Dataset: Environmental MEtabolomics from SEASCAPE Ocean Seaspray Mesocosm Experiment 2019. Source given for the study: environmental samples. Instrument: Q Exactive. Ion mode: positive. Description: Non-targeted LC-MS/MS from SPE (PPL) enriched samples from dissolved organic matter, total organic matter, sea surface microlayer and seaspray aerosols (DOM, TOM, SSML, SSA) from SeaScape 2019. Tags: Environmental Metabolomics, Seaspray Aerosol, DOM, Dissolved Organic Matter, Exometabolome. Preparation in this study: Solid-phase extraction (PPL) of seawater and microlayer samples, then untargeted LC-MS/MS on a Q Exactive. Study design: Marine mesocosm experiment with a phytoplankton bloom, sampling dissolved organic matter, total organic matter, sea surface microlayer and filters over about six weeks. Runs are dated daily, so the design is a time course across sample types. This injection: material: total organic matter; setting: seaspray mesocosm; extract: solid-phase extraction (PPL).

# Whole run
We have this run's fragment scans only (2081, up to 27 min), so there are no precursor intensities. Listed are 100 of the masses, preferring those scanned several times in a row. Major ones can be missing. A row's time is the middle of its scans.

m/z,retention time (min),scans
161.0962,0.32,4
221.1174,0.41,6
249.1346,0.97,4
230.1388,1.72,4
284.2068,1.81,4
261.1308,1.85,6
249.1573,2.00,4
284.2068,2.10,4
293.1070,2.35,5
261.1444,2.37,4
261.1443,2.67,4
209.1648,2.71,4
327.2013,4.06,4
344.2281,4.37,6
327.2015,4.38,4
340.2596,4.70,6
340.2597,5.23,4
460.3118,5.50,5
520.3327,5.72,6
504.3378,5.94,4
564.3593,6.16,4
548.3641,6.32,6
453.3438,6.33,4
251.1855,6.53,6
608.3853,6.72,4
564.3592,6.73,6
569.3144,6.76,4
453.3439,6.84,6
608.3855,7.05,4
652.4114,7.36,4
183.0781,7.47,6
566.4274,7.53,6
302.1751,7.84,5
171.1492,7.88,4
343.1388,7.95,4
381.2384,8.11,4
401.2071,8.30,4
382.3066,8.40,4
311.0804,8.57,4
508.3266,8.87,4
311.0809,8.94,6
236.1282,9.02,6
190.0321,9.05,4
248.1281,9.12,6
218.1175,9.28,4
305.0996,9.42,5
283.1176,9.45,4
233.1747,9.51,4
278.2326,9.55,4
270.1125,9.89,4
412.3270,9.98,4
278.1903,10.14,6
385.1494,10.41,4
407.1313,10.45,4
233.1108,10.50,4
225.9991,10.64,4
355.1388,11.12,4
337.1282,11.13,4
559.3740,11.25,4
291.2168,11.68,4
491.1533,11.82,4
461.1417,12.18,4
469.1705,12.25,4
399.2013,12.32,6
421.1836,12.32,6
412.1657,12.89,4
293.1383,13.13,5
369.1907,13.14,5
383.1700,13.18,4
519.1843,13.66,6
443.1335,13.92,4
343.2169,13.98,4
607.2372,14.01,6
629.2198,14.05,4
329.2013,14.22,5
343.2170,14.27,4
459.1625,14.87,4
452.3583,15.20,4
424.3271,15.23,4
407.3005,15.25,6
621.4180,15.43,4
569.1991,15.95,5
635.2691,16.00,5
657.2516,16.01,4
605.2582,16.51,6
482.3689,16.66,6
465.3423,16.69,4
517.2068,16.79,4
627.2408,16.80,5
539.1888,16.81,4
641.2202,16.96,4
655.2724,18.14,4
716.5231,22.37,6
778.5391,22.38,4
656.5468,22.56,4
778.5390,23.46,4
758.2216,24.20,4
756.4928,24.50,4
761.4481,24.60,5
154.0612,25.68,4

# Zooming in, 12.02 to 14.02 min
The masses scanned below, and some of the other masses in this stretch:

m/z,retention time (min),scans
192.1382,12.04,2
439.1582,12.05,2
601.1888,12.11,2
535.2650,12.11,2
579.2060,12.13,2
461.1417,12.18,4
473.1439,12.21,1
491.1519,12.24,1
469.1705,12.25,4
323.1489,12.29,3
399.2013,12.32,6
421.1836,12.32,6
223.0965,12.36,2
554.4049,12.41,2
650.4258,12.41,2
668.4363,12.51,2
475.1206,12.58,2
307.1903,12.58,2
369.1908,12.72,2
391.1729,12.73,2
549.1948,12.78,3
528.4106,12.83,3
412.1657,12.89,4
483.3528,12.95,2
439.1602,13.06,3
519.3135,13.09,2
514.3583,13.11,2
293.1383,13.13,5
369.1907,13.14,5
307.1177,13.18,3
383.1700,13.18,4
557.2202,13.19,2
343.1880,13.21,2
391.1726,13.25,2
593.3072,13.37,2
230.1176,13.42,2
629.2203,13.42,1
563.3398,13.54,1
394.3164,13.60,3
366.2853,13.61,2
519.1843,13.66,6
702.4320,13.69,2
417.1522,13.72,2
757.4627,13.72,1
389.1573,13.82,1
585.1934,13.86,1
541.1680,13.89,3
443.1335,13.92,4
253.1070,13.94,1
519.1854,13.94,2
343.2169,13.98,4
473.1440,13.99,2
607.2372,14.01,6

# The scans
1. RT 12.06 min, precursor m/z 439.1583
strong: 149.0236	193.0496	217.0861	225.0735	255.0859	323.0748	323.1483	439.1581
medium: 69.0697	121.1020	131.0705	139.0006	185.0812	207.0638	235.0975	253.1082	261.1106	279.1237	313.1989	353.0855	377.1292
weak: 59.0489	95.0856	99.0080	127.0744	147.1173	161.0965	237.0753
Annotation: Best ion formula, uncertain: C21H27O10+. A better scan would help confirm this. (p = 0.79).
Peak formulas, by exact mass:
- 59.0489 C3H7O+
- 69.0697 C5H9+
- 95.0856 C7H11+
- 99.0080 C4H3O3+
- 121.1020 C9H13+
- 127.0744 C7H11O2+
- 131.0705 C6H11O3+
- 147.1173 C11H15+
- 149.0236 C8H5O3+
- 161.0965 C11H13O+
- 185.0812 C9H13O4+
- 193.0496 C10H9O4+
- 217.0861 C13H13O3+
- 237.0753 C12H13O5+
- 255.0859 C12H15O6+
- 323.1483 C17H23O6+
- 439.1581 precursor

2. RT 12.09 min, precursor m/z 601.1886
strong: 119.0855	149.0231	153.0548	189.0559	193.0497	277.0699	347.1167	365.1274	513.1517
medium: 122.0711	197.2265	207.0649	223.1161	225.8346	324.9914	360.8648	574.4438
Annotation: Best ion formula, uncertain: C28H34NaO13+. A better scan would help confirm this. (p = 0.82).
Peak formulas, by exact mass:
- 119.0855 C9H11+
- 149.0231 C8H5O3+
- 153.0548 C8H9O3+
- 193.0497 C10H9O4+
- 207.0649 C11H11O4+
- 277.0699 C14H13O6+

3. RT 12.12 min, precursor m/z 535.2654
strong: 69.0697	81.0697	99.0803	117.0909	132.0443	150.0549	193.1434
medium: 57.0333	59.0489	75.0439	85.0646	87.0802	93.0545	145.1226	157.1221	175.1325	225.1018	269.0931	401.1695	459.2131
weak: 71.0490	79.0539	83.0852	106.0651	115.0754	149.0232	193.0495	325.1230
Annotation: C27H39N2O9+; most likely C27H38N2O9 as [M+H]+. No structure assigned. (p = 0.75).
Peak formulas, by exact mass:
- 57.0333 C3H5O+
- 59.0489 C3H7O+
- 69.0697 C5H9+
- 71.0490 C4H7O+
- 75.0439 C3H7O2+
- 81.0697 C6H9+
- 83.0852 C6H11+
- 85.0646 C5H9O+
- 87.0802 C5H11O+
- 93.0545 C3H9O3+
- 99.0803 C6H11O+
- 106.0651 C7H8N+
- 117.0909 C6H13O2+
- 132.0443 C8H6NO+
- 145.1226 C8H17O2+
- 150.0549 C8H8NO2+
- 157.1221 C9H17O2+
- 175.1325 C9H19O3+
- 193.1434 C9H21O4+
- 225.1018 C14H13N2O+
- 401.1695 C21H25N2O6+
- 459.2131 C24H31N2O7+ (C3H8O2 lost)

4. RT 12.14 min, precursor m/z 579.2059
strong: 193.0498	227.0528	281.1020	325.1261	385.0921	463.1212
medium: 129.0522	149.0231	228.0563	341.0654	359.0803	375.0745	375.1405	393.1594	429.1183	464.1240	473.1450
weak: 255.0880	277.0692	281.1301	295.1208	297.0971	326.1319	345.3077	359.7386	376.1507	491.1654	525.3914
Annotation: C26H36NaO13+; most likely C26H36O13 as [M+Na]+. No structure assigned. A better scan would help confirm this. (p = 0.80).
Peak formulas, by exact mass:
- 129.0522 C4H10NaO3+
- 149.0231 C8H5O3+
- 193.0498 C10H9O4+
- 227.0528 C8H12NaO6+
- 277.0692 C12H14NaO6+
- 281.1020 C14H17O6+
- 325.1261 C14H22NaO7+
- 359.0803 C9H20NaO13+
- 375.1405 C18H24NaO7+
- 393.1594 C13H29O13+
- 463.1212 C20H24NaO11+
- 473.1450 C24H25O10+

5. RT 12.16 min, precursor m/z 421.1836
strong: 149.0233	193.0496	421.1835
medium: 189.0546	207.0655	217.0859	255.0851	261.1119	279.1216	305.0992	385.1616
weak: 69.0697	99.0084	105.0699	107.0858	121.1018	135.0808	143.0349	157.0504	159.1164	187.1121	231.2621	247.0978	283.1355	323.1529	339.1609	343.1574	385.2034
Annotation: C20H30NaO8+; most likely C20H30O8 as [M+Na]+. No structure assigned. (p = 0.79).
Possible structures for C20H30O8 [M+Na]+ (probability):
- bis[2-(2-ethoxyethoxy)ethyl] benzene-1,2-dicarboxylate, CCOCCOCCOC(=O)c1ccccc1C(=O)OCCOCCOCC 0.16
- bis[2-(2-ethoxyethoxy)ethyl] benzene-1,3-dicarboxylate, CCOCCOCCOC(=O)c1cccc(C(=O)OCCOCCOCC)c1 0.09
- bis[2-(2-ethoxyethoxy)ethyl] benzene-1,4-dicarboxylate, CCOCCOCCOC(=O)c1ccc(C(=O)OCCOCCOCC)cc1 0.08
- bis[1-(1-ethoxyethoxy)ethyl] benzene-1,4-dicarboxylate, CCOC(C)OC(C)OC(=O)c1ccc(C(=O)OC(C)OC(C)OCC)cc1 0.05
- bis[2,2-bis(hydroxymethyl)butyl] benzene-1,4-dicarboxylate, CCC(CO)(CO)COC(=O)c1ccc(C(=O)OCC(CC)(CO)CO)cc1 0.04
- something else 0.58
Peak formulas, by exact mass:
- 69.0697 C5H9+
- 99.0084 C4H3O3+
- 105.0699 C8H9+
- 121.1018 C9H13+
- 135.0808 C9H11O+
- 149.0233 C8H5O3+
- 157.0504 C7H9O4+
- 189.0546 C11H9O3+
- 193.0496 C10H9O4+
- 207.0655 C11H11O4+
- 217.0859 C13H13O3+
- 261.1119 C15H17O4+
- 305.0992 C14H18NaO6+
- 421.1835 precursor

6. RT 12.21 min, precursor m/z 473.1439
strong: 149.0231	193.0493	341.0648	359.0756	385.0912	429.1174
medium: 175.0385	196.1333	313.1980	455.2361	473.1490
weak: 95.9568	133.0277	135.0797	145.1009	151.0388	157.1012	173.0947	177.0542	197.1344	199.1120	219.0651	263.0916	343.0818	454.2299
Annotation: Tentatively O=C1OCCOCCOC(=O)c2cccc(c2)C(=O)OCCOCCOC(=O)c2cccc1c2 or a related isomer (C24H24O10, [M+H]+). (p = 0.52). Class: Carboxylic acids and derivatives.
Peak formulas, by exact mass:
- 149.0231 C8H5O3+
- 151.0388 C8H7O3+
- 175.0385 C10H7O3+
- 193.0493 C10H9O4+
- 219.0651 C12H11O4+
- 263.0916 C14H15O5+
- 341.0648 C18H13O7+
- 359.0756 C18H15O8+
- 385.0912 C20H17O8+ (C4H8O2 lost)
- 429.1174 C22H21O9+ (C2H4O lost)
- 473.1490 precursor

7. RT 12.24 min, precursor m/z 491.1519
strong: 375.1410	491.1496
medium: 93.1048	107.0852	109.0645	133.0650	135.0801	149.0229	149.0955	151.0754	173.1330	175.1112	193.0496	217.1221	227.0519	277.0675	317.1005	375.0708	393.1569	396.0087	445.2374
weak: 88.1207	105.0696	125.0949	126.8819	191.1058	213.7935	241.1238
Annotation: Best ion formula, uncertain: C22H28NaO11+. A better scan would help confirm this. (p = 0.72).
Peak formulas, by exact mass:
- 105.0696 C8H9+
- 107.0852 C8H11+
- 109.0645 C7H9O+
- 133.0650 C9H9O+
- 135.0801 C9H11O+
- 149.0229 C8H5O3+
- 149.0955 C10H13O+
- 151.0754 C9H11O2+
- 173.1330 C13H17+
- 175.1112 C12H15O+
- 191.1058 C12H15O2+
- 193.0496 C10H9O4+
- 217.1221 C14H17O2+
- 227.0519 C8H12NaO6+
- 277.0675 C12H14NaO6+
- 317.1005 C15H18NaO6+
- 375.1410 C18H24NaO7+
- 491.1496 precursor

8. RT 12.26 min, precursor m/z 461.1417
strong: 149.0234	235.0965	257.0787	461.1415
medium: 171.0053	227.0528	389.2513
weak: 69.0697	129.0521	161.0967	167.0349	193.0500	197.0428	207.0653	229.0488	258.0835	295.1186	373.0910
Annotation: C21H26NaO10+; most likely C21H26O10 as [M+Na]+. No structure assigned. (p = 0.86).
Peak formulas, by exact mass:
- 69.0697 C5H9+
- 129.0521 C4H10NaO3+
- 149.0234 C8H5O3+
- 207.0653 C11H11O4+
- 227.0528 C8H12NaO6+
- 235.0965 C13H15O4+
- 257.0787 C13H14NaO4+
- 373.0910 C19H17O8+
- 461.1415 precursor

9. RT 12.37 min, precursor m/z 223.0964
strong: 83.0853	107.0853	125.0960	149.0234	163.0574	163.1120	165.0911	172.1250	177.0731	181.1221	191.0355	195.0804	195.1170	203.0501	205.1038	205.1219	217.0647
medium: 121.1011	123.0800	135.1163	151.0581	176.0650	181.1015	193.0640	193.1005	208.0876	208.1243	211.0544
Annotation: C12H15O4+; most likely C12H14O4 as [M+H]+. No structure assigned.

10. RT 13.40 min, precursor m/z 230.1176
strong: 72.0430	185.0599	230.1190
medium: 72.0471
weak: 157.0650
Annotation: Best ion formula, uncertain: C14H16NO2+. A better scan would help confirm this. (p = 0.90).
Peak formulas, by exact mass:
- 185.0599 C12H9O2+ (C2H7N lost)
- 230.1190 precursor

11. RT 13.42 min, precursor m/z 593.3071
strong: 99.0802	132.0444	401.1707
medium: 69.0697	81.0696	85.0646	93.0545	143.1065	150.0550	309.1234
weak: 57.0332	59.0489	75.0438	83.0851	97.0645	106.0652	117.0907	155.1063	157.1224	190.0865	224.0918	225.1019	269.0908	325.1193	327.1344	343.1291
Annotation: C30H45N2O10+; most likely C30H44N2O10 as [M+H]+. No structure assigned. (p = 0.77).
Peak formulas, by exact mass:
- 69.0697 C5H9+
- 75.0438 C3H7O2+
- 81.0696 C6H9+
- 85.0646 C5H9O+
- 93.0545 C3H9O3+
- 99.0802 C6H11O+
- 106.0652 C7H8N+
- 132.0444 C8H6NO+
- 143.1065 C8H15O2+
- 150.0550 C8H8NO2+
- 157.1224 C9H17O2+
- 224.0918 C11H14NO4+
- 309.1234 C18H17N2O3+
- 401.1707 C21H25N2O6+

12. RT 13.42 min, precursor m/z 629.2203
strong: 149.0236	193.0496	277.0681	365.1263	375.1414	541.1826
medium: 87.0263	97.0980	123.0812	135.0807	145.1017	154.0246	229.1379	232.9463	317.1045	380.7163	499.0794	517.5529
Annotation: C30H38NaO13+; most likely C30H38O13 as [M+Na]+. No structure assigned. (p = 0.79).
Peak formulas, by exact mass:
- 123.0812 C8H11O+
- 135.0807 C9H11O+
- 145.1017 C11H13+
- 149.0236 C8H5O3+
- 193.0496 C10H9O4+
- 277.0681 C12H14NaO6+
- 375.1414 C18H24NaO7+

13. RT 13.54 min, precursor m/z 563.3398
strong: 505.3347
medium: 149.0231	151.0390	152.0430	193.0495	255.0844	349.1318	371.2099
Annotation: C26H52NaO11+; most likely C26H52O11 as [M+Na]+. No structure assigned. A better scan would help confirm this. (p = 0.75).
Possible structures for C26H52O11 [M+Na]+ (probability):
- CC(O)COC(C)COC(C)COC(C)COC(C)COC(C)COC(C)COC(C)COCC(=O)O (in silico) 0.07
- CC(CO)OCC(C)OCC(C)OCC(C)OCC(C)OCC(C)OCC(C)OCC(C)OCC(=O)O (in silico) 0.05
- something else 0.88
Peak formulas, by exact mass:
- 149.0231 C8H5O3+
- 151.0390 C8H7O3+
- 193.0495 C10H9O4+
- 505.3347 C24H50NaO9+ (C2H2O2 lost)

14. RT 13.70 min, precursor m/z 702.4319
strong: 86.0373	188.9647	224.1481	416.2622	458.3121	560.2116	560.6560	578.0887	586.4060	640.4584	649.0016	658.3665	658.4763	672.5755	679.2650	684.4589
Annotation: Best ion formula, uncertain: C38H60N3O9+. A better scan would help confirm this.

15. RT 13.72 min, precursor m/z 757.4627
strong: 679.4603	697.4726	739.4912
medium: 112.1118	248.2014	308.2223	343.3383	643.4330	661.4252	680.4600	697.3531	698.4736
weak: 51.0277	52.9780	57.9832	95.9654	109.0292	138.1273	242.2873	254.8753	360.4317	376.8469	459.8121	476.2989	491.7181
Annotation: Best ion formula, uncertain: C42H65N2O10+. A better scan would help confirm this.

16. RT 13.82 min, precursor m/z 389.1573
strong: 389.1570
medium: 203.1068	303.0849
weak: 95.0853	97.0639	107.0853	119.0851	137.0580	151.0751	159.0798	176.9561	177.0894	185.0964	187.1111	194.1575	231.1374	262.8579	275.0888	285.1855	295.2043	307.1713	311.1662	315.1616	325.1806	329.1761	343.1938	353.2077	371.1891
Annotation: Best ion formula, uncertain: C19H26NaO7+.

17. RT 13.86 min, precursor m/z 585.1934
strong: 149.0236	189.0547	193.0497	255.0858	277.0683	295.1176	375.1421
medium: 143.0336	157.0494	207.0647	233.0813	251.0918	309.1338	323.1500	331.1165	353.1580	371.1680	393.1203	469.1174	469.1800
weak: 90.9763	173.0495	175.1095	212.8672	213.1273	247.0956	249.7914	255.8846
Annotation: Best ion formula, uncertain: C28H34NaO12+. (p = 0.65).
Peak formulas, by exact mass:
- 143.0336 C6H7O4+
- 149.0236 C8H5O3+
- 157.0494 C7H9O4+
- 189.0547 C11H9O3+
- 193.0497 C10H9O4+
- 207.0647 C11H11O4+
- 233.0813 C13H13O4+
- 251.0918 C13H15O5+
- 255.0858 C12H15O6+
- 277.0683 C12H14NaO6+
- 295.1176 C15H19O6+
- 309.1338 C16H21O6+
- 353.1580 C16H26NaO7+
- 371.1680 C16H28NaO8+
- 375.1421 C18H24NaO7+

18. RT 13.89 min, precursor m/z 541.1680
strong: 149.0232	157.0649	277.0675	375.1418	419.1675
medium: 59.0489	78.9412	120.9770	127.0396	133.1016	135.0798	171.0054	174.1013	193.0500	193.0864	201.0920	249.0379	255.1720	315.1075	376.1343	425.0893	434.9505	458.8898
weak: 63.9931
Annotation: C26H30NaO11+; most likely C26H30O11 as [M+Na]+. No structure assigned. (p = 0.88).
Peak formulas, by exact mass:
- 59.0489 C3H7O+
- 127.0396 C6H7O3+
- 133.1016 C10H13+
- 135.0798 C9H11O+
- 149.0232 C8H5O3+
- 157.0649 C11H9O+
- 193.0500 C10H9O4+
- 193.0864 C11H13O3+
- 249.0379 C10H10NaO6+
- 255.1720 C16H24NaO+
- 277.0675 C12H14NaO6+
- 315.1075 C14H19O8+
- 375.1418 C18H24NaO7+

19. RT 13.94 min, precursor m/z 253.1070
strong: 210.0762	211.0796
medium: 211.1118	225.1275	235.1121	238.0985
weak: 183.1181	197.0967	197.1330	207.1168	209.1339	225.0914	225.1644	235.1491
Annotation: Ion formula C13H17O5+; adduct and structure open. A better scan would help confirm this.

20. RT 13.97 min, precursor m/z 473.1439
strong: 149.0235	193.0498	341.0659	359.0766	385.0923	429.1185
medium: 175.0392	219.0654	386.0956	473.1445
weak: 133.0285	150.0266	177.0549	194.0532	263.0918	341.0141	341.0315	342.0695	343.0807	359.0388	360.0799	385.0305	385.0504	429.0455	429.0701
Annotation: Tentatively O=C1OCCOCCOC(=O)c2cccc(c2)C(=O)OCCOCCOC(=O)c2cccc1c2 or a related isomer (C24H24O10, [M+H]+). (p = 0.52). Class: Carboxylic acids and derivatives.
Peak formulas, by exact mass:
- 149.0235 C8H5O3+
- 175.0392 C10H7O3+
- 193.0498 C10H9O4+
- 219.0654 C12H11O4+
- 341.0659 C18H13O7+
- 359.0766 C18H15O8+
- 385.0923 C20H17O8+ (C4H8O2 lost)
- 429.1185 C22H21O9+ (C2H4O lost)
- 473.1445 precursor

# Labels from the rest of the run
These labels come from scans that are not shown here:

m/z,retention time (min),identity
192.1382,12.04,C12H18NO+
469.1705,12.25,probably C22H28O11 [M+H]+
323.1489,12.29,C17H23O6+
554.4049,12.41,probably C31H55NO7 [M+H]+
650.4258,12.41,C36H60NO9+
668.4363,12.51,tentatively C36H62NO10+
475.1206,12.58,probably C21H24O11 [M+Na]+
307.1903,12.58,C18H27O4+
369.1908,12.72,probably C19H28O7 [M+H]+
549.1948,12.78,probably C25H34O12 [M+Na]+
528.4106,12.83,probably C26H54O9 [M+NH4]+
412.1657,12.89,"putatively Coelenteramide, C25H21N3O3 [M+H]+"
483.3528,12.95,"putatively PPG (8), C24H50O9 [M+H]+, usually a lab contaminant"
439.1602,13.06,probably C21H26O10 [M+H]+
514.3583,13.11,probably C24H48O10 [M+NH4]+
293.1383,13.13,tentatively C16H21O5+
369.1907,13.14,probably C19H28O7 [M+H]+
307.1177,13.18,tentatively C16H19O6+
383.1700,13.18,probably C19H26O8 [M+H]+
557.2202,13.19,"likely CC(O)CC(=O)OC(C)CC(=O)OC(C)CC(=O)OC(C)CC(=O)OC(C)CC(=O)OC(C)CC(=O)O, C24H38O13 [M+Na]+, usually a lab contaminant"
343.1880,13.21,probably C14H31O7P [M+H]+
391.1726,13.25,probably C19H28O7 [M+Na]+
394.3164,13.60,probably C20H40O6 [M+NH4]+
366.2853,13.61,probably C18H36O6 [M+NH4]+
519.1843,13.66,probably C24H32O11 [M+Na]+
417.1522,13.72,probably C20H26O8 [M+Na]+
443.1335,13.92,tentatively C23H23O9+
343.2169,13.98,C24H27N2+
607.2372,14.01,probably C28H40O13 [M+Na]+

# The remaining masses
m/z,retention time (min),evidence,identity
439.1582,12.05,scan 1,tentatively C21H27O10+
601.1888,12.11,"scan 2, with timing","tentatively C28H34NaO13+, though it may just be [M+2Na-H]+ of the molecule that gives 579.2060 (C26H36O13)"
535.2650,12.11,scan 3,probably C27H38N2O9 [M+H]+
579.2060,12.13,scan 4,probably C26H36O13 [M+Na]+
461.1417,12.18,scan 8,probably C21H26O10 [M+Na]+
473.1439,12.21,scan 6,"tentatively O=C1OCCOCCOC(=O)c2cccc(c2)C(=O)OCCOCCOC(=O)c2cccc1c2 or an isomer, C24H24O10 [M+H]+, usually a lab contaminant"
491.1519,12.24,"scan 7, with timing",probably [M+Na]+ of the molecule that gives 469.1705 (C22H28O11)
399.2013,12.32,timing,probably [M+H]+ of the molecule that gives 421.1836 (C20H30O8)
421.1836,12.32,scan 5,probably C20H30O8 [M+Na]+
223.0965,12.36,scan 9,probably C12H14O4 [M+H]+
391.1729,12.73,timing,probably [M+Na]+ of the molecule that gives 369.1908 (C19H28O7)
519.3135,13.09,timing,probably [M+Na]+ of the molecule that gives 514.3583 (C24H48O10)
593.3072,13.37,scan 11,probably C30H44N2O10 [M+H]+
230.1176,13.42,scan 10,tentatively C14H16NO2+
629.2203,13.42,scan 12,probably C30H38O13 [M+Na]+
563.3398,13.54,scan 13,probably C26H52O11 [M+Na]+
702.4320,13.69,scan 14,tentatively C38H60N3O9+
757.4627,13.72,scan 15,tentatively C42H65N2O10+
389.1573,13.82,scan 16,tentatively C19H26NaO7+
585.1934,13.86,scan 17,tentatively C28H34NaO12+
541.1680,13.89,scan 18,probably C26H30O11 [M+Na]+
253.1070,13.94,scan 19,probably C13H17O5+
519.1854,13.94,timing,probably [M+H]+ of the molecule that gives 541.1680 (C26H30O11)
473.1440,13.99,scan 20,"tentatively O=C1OCCOCCOC(=O)c2cccc(c2)C(=O)OCCOCCOC(=O)c2cccc1c2 or an isomer, C24H24O10 [M+H]+, usually a lab contaminant"

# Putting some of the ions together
- At 12.25 min, 2 masses probably come from one molecule, C22H28O11: 469.1705 [M+H]+ and 491.1519 [M+Na]+.
- At 12.32 min, 2 masses probably come from one molecule, C20H30O8: 421.1836 [M+Na]+ and 399.2013 [M+H]+.
- At 12.72 min, 2 masses probably come from one molecule, C19H28O7: 369.1908 [M+H]+ and 391.1729 [M+Na]+.
- At 13.11 min, 2 masses probably come from one molecule, C24H48O10: 514.3583 [M+NH4]+ and 519.3135 [M+Na]+.
- At 13.89 min, 2 masses probably come from one molecule, C26H30O11: 541.1680 [M+Na]+ and 519.1854 [M+H]+.